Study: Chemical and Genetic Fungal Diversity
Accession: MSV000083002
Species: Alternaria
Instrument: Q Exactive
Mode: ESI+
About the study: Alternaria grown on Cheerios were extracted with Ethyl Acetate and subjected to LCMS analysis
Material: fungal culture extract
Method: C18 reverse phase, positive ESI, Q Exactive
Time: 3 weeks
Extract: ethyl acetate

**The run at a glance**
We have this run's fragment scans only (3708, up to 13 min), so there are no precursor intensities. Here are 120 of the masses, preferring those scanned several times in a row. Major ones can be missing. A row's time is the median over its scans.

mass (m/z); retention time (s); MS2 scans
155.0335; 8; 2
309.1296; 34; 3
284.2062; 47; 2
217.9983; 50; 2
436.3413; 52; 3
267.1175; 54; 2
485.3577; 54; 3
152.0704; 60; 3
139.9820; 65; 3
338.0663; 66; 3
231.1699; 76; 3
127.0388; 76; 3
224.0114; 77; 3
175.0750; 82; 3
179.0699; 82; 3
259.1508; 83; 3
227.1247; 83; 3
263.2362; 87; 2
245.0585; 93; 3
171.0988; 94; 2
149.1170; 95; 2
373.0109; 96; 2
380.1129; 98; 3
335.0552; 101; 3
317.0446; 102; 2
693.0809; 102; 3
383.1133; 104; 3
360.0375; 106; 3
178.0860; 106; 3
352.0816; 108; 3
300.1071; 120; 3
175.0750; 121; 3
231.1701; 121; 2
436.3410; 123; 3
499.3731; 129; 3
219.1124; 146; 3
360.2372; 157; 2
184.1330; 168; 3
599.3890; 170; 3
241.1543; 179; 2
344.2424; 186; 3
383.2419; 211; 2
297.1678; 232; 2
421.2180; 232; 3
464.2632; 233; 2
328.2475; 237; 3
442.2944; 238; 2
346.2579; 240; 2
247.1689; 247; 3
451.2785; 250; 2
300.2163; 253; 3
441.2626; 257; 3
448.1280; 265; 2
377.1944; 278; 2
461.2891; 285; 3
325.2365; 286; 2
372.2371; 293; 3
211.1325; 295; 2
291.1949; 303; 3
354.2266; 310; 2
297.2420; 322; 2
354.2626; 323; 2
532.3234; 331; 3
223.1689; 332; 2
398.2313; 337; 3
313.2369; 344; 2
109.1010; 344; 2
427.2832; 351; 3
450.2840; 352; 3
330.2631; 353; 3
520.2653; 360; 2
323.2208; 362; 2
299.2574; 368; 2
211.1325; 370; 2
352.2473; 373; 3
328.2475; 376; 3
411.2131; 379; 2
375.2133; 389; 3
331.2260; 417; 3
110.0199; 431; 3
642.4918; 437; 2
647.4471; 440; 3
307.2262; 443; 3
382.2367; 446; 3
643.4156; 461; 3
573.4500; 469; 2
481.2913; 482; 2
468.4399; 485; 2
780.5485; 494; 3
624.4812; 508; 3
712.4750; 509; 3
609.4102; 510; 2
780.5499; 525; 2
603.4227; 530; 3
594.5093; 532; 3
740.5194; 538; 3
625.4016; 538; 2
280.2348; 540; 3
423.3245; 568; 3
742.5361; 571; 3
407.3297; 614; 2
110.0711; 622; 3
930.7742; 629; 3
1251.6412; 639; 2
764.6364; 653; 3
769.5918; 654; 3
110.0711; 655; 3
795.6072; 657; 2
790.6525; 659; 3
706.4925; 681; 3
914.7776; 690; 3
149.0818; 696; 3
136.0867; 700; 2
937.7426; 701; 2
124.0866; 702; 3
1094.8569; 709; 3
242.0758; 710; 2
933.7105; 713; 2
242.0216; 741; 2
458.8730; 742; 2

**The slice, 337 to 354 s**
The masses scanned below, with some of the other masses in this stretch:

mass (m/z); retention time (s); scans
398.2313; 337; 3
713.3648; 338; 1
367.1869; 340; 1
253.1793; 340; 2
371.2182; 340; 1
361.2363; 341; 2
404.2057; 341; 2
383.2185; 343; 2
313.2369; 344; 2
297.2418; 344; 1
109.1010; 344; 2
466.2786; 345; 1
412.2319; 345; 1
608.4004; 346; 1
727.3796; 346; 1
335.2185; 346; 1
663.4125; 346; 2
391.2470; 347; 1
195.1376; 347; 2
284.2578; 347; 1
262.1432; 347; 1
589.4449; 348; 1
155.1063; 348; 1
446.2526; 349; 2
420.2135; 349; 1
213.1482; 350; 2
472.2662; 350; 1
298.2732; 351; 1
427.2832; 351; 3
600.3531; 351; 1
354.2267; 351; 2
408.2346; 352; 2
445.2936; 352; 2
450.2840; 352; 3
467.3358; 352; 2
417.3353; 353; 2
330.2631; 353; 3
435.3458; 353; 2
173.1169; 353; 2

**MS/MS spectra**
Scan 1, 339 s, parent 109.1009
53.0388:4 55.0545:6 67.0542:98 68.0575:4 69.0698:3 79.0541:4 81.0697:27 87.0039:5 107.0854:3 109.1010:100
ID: The ion is C8H13+. Estimated probability 1.00.

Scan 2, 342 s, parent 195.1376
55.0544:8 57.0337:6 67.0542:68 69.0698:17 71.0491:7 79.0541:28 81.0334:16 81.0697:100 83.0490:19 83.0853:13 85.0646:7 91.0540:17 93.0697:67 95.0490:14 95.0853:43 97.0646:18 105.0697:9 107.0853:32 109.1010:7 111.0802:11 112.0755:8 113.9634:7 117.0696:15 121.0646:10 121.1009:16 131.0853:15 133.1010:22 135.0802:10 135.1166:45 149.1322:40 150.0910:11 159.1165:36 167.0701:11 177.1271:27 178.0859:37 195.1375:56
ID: The ion is C12H19O2+. Estimated probability 1.00.

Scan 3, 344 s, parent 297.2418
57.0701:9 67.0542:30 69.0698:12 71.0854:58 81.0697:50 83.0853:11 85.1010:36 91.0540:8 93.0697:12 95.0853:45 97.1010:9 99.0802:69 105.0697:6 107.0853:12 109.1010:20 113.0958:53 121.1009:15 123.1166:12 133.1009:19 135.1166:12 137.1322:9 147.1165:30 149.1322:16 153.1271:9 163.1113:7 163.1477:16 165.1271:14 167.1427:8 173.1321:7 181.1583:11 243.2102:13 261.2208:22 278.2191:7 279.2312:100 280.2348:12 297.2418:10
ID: The ion is C18H33O3+. Estimated probability 1.00.

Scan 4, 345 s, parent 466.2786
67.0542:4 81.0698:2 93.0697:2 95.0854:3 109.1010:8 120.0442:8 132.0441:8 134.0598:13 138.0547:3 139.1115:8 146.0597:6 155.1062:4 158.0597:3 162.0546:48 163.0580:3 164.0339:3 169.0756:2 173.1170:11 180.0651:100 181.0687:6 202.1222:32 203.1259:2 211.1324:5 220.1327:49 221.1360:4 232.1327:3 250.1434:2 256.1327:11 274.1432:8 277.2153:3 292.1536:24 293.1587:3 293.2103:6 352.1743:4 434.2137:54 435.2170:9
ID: Likely formula C25H39NO7 ([M+H]+, ion C25H40NO7+). Estimated probability 0.76.

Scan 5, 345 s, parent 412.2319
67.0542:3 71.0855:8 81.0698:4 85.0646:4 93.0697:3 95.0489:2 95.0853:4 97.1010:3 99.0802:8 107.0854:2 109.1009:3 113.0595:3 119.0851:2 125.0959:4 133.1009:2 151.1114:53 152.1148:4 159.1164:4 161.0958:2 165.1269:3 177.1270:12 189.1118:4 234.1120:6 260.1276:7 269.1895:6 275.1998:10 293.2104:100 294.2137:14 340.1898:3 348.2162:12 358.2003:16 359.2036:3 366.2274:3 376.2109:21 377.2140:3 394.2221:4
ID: Fragment formulas: 376.2109 C21H30NO5+, 358.2003 C21H28NO4+, 293.2104 C18H29O3+, 151.1114 C10H15O+. Formula only (level 4): C21H33NO7, [M+H]+.

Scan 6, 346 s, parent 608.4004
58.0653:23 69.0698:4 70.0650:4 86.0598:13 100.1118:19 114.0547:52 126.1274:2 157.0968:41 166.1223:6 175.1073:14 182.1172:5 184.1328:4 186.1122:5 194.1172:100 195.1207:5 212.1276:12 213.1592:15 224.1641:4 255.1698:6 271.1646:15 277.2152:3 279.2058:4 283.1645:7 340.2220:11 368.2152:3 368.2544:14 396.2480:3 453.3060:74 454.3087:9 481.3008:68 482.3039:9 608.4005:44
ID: Likely formula C31H53N5O7 ([M+H]+, ion C31H54N5O7+). Estimated probability 1.00. Likely class: Peptidomimetics.
Possible structures for C31H53N5O7 [M+H]+ (probability):
CCC(C)C1NC(=O)C2CCCN2C(=O)C(C(C)CC)OC(=O)CCNC(=O)C(C)N(C)C(=O)C(C(C)CC)N(C)C1=O: 7%
CCC(C)C1N=C(O)C2CCCN2C(=O)C(CC(C)C)OC(=O)CCN=C(O)C(C)N(C)C(=O)C(C(C)CC)N(C)C1=O: 6%
something else: 87%

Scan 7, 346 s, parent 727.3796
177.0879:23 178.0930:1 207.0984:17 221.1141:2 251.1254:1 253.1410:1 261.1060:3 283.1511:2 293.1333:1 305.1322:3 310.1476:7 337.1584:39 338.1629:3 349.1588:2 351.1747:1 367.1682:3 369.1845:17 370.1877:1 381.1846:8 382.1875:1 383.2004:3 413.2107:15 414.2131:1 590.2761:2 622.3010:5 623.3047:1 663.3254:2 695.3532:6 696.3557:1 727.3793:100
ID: Losses from the precursor: CH4O to 695.3532. Peaks explained: 695.3532 C26H48N12NaO9+, 622.3010 C23H41N11NaO8+, 310.1476 C11H21N5NaO4+. Best ion formula, uncertain: C27H52N12NaO10+. Estimated probability 0.52.
Possible structures for C27H52N12O10 [M+Na]+ (probability):
COCN(COC)c1nc(N(COC)COC)nc(N(COC)CN(COC)c2nc(N(COC)COC)nc(N(COC)COC)n2)n1: 46%
something else: 54%

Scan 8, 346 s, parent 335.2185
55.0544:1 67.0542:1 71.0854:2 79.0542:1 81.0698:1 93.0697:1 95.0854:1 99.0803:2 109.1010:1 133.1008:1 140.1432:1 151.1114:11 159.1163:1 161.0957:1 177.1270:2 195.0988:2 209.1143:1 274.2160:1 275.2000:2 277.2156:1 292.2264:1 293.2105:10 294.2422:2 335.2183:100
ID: Best ion formula, uncertain: C18H32NaO4+. Estimated probability 0.76.

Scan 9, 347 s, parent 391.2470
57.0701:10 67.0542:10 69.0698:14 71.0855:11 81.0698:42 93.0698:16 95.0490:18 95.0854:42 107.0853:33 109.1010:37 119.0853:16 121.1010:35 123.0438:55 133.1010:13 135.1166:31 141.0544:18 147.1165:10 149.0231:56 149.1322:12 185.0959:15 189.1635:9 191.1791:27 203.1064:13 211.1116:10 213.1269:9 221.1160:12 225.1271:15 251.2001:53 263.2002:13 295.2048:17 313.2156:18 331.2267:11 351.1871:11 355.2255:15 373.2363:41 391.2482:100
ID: Assigned product ions: 373.2363 C23H33O4+, 251.2001 C16H27O2+, 149.0231 C8H5O3+, 123.0438 C7H7O2+, 95.0854 C7H11+, 81.0698 C6H9+. The ion is C23H35O5+. Estimated probability 1.00. Likely class: Prenol lipids.

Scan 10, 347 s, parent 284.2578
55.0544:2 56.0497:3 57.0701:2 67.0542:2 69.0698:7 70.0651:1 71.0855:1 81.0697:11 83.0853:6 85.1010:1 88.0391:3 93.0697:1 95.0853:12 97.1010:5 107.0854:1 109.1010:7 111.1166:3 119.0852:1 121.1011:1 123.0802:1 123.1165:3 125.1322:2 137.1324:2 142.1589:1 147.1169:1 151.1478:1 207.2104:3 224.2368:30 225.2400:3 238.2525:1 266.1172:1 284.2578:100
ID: Assigned product ions: 224.2368 C15H30N+, 95.0853 C7H11+, 81.0697 C6H9+, 69.0698 C5H9+. Likely formula C17H33NO2 ([M+H]+, ion C17H34NO2+). Estimated probability 0.80.

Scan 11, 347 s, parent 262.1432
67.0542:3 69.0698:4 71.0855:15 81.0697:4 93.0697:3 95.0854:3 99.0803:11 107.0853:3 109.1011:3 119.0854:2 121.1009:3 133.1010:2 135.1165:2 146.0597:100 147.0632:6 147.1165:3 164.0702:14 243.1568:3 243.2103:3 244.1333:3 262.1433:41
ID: The ion is C15H20NO3+. Estimated probability 1.00.

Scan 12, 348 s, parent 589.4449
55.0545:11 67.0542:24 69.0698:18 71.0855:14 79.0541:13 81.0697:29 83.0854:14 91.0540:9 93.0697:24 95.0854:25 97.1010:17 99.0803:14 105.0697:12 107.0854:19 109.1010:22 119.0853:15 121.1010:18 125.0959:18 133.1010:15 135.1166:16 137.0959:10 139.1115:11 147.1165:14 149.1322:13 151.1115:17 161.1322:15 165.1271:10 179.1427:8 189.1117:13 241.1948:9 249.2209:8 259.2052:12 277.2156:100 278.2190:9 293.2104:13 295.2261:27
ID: Assigned ions: 295.2261 C18H31O3+, 277.2156 C18H29O2+, 81.0697 C6H9+. The ion is C36H61O6+. Estimated probability 0.99.

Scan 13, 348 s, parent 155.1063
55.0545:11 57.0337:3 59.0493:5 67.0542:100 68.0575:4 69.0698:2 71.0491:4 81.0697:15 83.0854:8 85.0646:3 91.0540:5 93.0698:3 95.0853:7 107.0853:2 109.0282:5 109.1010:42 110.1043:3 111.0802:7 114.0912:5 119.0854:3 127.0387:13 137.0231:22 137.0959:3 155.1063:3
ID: Fragments: 111.0802 C7H11O+, 109.1010 C8H13+, 83.0854 C6H11+, 81.0697 C6H9+, 67.0542 C5H7+, 55.0545 C4H7+. The ion is C9H15O2+. Estimated probability 1.00.

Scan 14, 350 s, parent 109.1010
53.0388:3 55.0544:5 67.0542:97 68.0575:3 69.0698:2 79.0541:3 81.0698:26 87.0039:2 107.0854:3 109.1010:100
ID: The ion is C8H13+. Estimated probability 1.00.

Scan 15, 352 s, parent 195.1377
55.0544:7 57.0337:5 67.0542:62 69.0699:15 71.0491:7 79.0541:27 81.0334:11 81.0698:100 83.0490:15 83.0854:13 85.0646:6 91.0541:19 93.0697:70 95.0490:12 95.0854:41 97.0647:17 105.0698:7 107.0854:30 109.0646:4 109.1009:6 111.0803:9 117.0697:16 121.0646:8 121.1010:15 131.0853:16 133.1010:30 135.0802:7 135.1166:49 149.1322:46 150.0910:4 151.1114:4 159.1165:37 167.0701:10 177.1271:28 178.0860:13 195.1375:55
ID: The ion is C12H19O2+. Estimated probability 1.00.

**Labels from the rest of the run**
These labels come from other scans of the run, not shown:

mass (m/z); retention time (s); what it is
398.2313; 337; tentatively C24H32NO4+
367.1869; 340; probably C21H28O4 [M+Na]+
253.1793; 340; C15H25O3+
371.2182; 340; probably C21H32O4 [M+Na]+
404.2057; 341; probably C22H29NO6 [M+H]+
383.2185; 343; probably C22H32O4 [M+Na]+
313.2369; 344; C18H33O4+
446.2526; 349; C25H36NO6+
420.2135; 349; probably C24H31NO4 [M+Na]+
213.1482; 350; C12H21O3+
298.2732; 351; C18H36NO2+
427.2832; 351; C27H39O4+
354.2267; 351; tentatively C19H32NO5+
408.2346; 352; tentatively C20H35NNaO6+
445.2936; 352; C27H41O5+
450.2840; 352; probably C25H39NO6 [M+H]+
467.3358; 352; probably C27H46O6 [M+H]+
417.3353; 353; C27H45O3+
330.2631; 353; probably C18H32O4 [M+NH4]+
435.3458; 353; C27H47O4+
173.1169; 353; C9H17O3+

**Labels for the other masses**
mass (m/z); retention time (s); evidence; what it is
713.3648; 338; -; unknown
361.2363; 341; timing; probably [M+H]+ of the molecule that gives 383.2185 (C22H32O4)
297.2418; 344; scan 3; C18H33O3+
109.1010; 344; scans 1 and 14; C8H13+
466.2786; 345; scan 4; probably C25H39NO7 [M+H]+
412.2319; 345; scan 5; probably C21H33NO7 [M+H]+
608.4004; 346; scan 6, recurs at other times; probably C31H53N5O7 [M+H]+ (perhaps background, or a peak's tail)
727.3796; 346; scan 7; tentatively C27H52N12NaO10+
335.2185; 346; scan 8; tentatively C18H32NaO4+
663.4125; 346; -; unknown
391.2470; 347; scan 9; C23H35O5+
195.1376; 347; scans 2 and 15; C12H19O2+
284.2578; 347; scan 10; probably C17H33NO2 [M+H]+
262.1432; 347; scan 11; C15H20NO3+
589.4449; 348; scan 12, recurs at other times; C36H61O6+ (perhaps background, or a peak's tail)
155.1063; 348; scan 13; C9H15O2+
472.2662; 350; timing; probably [M+Na]+ of the molecule that gives 450.2840 (C25H39NO6)
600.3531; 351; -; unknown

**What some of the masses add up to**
- At 343 s, 2 masses probably come from one molecule, C22H32O4: 383.2185 [M+Na]+ and 361.2363 [M+H]+.
- At 352 s, 2 masses probably come from one molecule, C25H39NO6: 450.2840 [M+H]+ and 472.2662 [M+Na]+.